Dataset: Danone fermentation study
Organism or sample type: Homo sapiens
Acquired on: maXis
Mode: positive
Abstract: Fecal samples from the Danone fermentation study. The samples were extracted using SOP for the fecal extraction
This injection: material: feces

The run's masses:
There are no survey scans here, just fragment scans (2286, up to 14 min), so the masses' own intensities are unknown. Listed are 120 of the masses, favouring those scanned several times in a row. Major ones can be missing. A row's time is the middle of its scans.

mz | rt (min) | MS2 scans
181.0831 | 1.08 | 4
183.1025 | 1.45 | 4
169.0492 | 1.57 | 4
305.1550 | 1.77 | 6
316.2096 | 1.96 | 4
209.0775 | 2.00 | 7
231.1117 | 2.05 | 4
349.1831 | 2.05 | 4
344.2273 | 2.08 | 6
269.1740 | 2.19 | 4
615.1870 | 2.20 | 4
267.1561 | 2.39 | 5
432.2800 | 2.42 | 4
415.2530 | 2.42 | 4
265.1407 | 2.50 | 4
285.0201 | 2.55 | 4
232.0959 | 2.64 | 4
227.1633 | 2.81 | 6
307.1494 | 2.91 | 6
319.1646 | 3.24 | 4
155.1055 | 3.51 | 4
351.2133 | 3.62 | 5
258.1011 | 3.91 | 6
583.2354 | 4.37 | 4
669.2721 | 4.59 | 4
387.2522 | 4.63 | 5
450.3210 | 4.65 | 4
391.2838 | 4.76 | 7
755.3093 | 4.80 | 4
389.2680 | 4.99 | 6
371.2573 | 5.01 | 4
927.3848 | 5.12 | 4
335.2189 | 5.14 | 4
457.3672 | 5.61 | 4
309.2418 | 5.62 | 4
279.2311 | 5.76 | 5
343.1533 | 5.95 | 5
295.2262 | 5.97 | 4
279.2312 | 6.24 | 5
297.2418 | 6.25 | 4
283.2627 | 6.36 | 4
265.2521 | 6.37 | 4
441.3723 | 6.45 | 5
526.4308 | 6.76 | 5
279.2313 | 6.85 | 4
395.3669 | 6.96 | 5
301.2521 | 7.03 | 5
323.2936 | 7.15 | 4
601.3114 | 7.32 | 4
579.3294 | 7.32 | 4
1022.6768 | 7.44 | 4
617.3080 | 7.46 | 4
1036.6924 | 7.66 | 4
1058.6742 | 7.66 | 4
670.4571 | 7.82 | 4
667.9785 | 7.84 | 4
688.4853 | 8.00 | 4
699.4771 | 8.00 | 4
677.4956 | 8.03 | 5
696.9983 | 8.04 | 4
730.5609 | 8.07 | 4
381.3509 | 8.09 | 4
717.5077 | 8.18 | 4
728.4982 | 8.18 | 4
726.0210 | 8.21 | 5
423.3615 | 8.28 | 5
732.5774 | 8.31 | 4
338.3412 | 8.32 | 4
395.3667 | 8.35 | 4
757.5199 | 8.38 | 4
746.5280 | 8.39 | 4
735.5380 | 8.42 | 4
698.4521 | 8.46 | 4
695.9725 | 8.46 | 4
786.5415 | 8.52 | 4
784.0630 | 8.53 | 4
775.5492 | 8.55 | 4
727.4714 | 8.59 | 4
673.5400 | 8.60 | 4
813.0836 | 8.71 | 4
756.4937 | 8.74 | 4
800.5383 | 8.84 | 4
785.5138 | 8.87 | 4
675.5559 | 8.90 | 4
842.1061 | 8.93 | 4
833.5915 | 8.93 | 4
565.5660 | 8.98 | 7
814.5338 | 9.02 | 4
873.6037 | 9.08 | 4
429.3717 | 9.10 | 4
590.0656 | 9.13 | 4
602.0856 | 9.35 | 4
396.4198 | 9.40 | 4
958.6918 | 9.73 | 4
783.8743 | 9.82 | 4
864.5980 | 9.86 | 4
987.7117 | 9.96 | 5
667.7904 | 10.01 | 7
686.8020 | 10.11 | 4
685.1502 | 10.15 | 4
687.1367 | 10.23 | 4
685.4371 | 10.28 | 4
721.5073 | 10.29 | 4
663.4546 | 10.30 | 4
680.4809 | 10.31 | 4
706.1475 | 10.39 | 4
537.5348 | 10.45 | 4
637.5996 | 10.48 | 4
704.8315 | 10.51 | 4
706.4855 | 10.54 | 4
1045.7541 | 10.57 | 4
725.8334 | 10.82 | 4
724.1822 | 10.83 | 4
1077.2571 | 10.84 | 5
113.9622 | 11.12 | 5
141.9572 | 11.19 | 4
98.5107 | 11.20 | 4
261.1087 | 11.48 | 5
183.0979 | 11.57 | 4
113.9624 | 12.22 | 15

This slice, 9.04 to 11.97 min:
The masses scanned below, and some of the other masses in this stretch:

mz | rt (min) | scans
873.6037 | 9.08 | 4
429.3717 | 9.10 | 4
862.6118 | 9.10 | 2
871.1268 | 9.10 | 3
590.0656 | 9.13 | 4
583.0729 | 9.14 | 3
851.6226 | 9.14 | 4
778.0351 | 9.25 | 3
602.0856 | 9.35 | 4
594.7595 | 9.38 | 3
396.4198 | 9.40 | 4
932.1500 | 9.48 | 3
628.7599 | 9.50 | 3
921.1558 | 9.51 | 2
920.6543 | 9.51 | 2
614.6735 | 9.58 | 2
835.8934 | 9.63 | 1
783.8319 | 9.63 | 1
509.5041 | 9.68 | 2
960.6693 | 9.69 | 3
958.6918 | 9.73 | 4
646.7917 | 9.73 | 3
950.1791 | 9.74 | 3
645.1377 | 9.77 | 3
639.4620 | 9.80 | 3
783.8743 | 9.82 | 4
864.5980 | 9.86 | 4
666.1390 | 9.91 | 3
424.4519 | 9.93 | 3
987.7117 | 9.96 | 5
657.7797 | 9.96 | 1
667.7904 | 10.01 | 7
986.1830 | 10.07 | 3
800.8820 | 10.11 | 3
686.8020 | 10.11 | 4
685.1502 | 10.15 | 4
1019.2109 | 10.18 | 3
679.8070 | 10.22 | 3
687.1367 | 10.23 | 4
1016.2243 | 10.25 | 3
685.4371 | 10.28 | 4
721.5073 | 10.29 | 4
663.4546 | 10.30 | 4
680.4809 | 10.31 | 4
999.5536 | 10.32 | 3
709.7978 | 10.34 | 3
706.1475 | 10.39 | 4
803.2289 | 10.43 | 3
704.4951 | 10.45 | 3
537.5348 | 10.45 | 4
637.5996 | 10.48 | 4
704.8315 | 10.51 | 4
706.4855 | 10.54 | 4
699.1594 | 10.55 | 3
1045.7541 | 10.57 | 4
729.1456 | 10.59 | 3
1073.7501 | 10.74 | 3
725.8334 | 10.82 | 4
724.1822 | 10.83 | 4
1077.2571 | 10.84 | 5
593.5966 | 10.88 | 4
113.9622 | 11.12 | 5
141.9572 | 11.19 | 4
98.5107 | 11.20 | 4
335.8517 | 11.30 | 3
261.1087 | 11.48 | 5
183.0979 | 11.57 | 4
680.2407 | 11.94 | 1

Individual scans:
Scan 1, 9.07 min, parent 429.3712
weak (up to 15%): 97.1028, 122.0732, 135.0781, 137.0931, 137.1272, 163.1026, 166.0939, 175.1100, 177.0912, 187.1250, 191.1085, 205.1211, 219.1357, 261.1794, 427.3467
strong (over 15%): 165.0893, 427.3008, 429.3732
The ion is C29H49O2+.

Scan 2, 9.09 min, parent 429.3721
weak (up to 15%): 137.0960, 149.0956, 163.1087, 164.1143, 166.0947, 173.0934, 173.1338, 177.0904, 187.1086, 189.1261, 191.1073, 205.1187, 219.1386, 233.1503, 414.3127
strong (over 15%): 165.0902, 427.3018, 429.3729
The ion is C29H49O2+. A better scan would help confirm this.
Peaks:
- 137.0960 C9H13O+
- 149.0956 C10H13O+
- 165.0902 C10H13O2+
- 177.0904 C11H13O2+
- 189.1261 C13H17O+
- 429.3729 precursor

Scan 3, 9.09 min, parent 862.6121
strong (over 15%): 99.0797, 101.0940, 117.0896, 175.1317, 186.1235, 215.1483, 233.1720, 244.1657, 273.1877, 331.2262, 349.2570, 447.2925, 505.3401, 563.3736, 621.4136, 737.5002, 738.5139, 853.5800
No confident formula. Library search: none.

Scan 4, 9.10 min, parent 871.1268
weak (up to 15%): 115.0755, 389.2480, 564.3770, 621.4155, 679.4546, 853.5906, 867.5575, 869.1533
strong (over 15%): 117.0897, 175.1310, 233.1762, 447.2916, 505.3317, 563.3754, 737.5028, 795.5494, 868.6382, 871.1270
Small ions: 115.0755 C6H11O2+. No confident formula. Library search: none.

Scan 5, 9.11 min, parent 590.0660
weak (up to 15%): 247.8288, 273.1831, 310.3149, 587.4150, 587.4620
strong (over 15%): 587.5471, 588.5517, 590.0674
Likely inorganic or metal-containing ion.

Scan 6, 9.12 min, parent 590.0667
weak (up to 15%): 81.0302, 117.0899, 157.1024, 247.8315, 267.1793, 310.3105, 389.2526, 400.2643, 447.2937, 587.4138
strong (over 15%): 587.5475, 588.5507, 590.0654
Likely inorganic or metal-containing ion.

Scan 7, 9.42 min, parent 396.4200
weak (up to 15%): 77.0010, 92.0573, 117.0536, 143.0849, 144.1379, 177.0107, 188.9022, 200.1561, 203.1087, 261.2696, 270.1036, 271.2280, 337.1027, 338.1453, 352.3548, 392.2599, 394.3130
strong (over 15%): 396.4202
Best ion formula, uncertain: C26H54NO+. A better scan would help confirm this.

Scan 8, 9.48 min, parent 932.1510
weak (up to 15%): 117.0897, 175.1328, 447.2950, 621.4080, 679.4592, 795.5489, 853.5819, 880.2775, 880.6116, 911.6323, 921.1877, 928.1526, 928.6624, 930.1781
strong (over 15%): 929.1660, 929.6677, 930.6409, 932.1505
No confident formula. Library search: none.

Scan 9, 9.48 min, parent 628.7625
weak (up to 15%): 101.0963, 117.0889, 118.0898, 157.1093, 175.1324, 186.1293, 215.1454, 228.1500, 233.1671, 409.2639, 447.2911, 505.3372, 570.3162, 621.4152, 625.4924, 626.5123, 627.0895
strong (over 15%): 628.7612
Likely inorganic or metal-containing ion. A better scan would help confirm this.

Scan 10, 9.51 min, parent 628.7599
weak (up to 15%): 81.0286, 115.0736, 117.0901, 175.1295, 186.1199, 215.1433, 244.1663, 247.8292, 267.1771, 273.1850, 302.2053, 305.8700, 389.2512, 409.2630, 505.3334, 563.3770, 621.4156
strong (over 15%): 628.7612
Likely inorganic or metal-containing ion. A better scan would help confirm this.

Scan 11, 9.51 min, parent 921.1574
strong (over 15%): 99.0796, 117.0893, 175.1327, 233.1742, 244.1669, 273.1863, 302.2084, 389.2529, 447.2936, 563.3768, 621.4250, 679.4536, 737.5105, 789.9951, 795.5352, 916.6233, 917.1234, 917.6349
No confident formula. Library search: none.

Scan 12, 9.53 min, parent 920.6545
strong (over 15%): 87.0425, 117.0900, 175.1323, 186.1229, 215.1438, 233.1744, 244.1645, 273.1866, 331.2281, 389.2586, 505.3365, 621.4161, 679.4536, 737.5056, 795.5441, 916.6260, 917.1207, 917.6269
Small ions: 87.0425 C4H7O2+. No confident formula. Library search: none.

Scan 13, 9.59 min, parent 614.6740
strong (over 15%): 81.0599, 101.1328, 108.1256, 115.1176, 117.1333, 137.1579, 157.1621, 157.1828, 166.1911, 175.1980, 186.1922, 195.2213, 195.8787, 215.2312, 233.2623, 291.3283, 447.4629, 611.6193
Small ions: 101.1328 C7H17+. No confident formula. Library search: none.

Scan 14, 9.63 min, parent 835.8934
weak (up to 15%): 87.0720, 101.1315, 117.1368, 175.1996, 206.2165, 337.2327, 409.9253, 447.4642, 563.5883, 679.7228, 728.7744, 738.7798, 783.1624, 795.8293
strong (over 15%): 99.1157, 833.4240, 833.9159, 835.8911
Small ions: 117.1368 C6H17N2+, 101.1315 C7H17+, 99.1157 C7H15+. No confident formula. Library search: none.

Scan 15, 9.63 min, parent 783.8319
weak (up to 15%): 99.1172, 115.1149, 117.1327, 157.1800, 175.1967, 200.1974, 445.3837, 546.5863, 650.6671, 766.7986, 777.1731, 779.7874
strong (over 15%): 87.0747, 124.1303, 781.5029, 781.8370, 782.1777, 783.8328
Neutral losses: NH3 to 766.7986. Small ions: 99.1172 C7H15+. No confident formula. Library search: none.

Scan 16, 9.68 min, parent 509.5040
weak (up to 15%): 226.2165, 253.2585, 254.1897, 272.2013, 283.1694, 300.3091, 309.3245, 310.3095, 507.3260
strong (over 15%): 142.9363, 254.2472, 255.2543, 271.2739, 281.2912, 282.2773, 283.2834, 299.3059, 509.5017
Ion C32H65N2O2+, likely [M+H]+ of C32H64N2O2; structure open. Likely class: Fatty Acyls.
Peaks:
- 226.2165 C14H28NO+
- 254.2472 C16H32NO+
- 271.2739 C16H35N2O+
- 282.2773 C18H36NO+
- 309.3245 C20H41N2+
- 310.3095 C20H40NO+
- 509.5017 precursor
Ranked candidates for C32H64N2O2 [M+H]+:
- N-[2-(tetradecanoylamino)ethyl]hexadecanamide, CCCCCCCCCCCCCCCC(=O)NCCNC(=O)CCCCCCCCCCCCC (50%)
- none of these (50%)

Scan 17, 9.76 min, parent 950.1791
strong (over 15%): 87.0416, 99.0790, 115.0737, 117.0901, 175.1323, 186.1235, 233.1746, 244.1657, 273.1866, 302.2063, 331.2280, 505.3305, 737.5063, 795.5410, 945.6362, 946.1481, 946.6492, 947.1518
No confident formula. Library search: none.

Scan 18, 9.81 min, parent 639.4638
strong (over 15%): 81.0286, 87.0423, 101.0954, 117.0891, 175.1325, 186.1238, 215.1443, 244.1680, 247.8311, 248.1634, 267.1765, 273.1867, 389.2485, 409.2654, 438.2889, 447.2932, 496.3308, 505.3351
No confident formula. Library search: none.

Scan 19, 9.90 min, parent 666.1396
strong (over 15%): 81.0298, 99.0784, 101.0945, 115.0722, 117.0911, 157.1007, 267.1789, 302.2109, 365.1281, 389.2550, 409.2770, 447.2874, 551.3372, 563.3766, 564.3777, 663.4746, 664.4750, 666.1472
Likely inorganic or metal-containing ion. A better scan would help confirm this.

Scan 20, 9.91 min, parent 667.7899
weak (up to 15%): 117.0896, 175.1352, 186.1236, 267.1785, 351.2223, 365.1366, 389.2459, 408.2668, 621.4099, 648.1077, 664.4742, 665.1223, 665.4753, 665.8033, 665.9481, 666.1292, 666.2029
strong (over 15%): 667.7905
Likely inorganic or metal-containing ion. A better scan would help confirm this.

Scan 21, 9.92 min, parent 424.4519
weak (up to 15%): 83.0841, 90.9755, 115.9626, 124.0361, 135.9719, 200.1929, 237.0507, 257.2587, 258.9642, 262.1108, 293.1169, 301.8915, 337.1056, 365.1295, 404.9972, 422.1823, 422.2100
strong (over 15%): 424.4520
Best ion formula, uncertain: C28H58NO+. A better scan would help confirm this.

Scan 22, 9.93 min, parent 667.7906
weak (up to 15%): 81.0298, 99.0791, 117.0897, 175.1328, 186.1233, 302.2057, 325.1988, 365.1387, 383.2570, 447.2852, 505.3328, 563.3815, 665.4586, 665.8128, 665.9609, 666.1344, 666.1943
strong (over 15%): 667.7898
Likely inorganic or metal-containing ion. A better scan would help confirm this.

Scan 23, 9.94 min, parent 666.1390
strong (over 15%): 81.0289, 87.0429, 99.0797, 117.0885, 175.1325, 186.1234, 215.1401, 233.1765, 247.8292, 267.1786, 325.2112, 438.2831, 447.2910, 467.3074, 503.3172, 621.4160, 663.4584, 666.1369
Likely inorganic or metal-containing ion. A better scan would help confirm this.

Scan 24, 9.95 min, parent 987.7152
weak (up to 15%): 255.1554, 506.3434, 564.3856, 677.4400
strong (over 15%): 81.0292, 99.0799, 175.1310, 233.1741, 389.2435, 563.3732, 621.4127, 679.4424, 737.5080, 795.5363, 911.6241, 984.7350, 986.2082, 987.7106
Best ion formula, uncertain: C57H100N2O9P+.
Peaks:
- 99.0799 C6H11O+
- 175.1310 C9H19O3+
- 233.1741 C12H25O4+
- 506.3434 C29H48NO6+
- 563.3732 C36H51O5+
- 677.4400 C38H64NO7P+•
- 679.4424 C37H64N2O7P+
- 987.7106 precursor

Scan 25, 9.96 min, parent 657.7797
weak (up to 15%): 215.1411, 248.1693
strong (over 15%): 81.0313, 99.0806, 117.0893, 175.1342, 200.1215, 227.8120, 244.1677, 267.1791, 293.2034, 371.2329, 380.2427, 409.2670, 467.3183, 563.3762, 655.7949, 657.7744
Small ions: 99.0806 C6H11O+. No confident formula. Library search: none.

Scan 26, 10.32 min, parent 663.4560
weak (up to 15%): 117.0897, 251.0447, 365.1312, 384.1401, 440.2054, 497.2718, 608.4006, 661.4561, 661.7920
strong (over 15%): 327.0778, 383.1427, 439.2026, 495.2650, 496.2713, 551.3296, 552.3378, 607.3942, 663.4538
Neutral formula C42H63O4P ([M+H]+); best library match Tris(2,4-di-tert-butylphenyl)phosphate, SMILES CC(C)(C)c1ccc(OP(=O)(Oc2ccc(C(C)(C)C)cc2C(C)(C)C)Oc2ccc(C(C)(C)C)cc2C(C)(C)C)c(C(C)(C)C)c1. Regioisomers cannot be ruled out by MS2.
Peaks:
- 439.2026 C26H32O4P+
- 495.2650 C30H40O4P+
- 663.4538 precursor

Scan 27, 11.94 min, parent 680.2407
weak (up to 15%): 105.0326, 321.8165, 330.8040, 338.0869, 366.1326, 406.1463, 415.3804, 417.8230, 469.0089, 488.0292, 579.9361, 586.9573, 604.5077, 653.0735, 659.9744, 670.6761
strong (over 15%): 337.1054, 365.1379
Tentative formulas, best first: C28H42NO18+, score 0.22. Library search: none.

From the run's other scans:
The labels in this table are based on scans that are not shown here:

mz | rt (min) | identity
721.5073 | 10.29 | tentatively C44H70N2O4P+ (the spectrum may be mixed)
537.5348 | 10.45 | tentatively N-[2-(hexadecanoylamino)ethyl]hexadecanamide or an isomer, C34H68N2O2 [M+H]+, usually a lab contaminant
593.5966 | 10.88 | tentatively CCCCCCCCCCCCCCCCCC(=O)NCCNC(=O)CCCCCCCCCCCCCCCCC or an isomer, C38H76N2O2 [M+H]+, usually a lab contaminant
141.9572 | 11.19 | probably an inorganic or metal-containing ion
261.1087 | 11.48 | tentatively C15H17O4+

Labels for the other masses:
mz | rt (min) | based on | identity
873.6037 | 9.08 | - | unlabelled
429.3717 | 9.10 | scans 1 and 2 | probably C29H49O2+
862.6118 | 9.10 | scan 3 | unlabelled
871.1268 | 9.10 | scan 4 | unlabelled
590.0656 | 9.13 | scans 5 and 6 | probably an inorganic or metal-containing ion
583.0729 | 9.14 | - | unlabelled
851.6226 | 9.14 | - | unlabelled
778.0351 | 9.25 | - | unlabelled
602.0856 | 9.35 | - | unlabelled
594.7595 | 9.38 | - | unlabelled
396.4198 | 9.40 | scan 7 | tentatively C26H54NO+
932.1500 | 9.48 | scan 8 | unlabelled
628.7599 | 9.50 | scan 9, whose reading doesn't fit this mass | unlabelled
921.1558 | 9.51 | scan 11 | unlabelled
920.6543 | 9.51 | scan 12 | unlabelled
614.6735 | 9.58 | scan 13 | unlabelled
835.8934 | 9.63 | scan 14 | unlabelled
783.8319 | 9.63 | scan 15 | unlabelled
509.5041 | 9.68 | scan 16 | probably C32H64N2O2 [M+H]+
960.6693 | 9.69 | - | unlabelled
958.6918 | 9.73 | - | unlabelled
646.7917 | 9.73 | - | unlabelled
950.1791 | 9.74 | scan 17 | unlabelled
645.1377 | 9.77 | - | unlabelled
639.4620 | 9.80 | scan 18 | unlabelled
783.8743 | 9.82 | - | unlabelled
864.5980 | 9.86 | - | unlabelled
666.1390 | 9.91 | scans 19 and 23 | probably an inorganic or metal-containing ion
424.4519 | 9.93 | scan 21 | tentatively C28H58NO+
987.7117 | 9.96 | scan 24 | tentatively C57H100N2O9P+
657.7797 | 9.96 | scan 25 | unlabelled
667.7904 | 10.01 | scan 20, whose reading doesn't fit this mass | unlabelled
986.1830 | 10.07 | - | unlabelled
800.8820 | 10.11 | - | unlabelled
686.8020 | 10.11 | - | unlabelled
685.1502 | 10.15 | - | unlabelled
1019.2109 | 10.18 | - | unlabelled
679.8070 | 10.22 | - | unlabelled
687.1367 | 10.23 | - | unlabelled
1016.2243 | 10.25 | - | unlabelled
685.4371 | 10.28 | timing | probably [M+Na]+ of the molecule that gives 663.4546 (putatively Tris(2,4-di-tert-butylphenyl)phosphate), usually a lab contaminant
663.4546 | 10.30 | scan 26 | putatively Tris(2,4-di-tert-butylphenyl)phosphate, C42H63O4P [M+H]+, usually a lab contaminant
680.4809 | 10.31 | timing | probably [M+NH4]+ of the molecule that gives 663.4546 (putatively Tris(2,4-di-tert-butylphenyl)phosphate), usually a lab contaminant
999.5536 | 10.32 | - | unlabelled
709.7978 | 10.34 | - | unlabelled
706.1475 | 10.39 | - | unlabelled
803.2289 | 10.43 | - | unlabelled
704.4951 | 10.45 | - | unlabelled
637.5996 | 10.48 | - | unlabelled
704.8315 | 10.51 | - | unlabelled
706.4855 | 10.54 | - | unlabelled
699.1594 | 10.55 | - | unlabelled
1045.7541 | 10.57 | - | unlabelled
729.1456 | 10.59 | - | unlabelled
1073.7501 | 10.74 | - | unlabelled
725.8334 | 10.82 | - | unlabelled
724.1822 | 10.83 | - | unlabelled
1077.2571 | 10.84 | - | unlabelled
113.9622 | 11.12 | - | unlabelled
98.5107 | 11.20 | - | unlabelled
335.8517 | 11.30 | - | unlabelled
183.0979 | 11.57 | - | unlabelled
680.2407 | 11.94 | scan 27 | unlabelled

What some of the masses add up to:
- At 10.30 min, 3 masses probably come from one molecule, putatively Tris(2,4-di-tert-butylphenyl)phosphate (C42H63O4P), usually a lab contaminant: 663.4546 [M+H]+, 685.4371 [M+Na]+ and 680.4809 [M+NH4]+.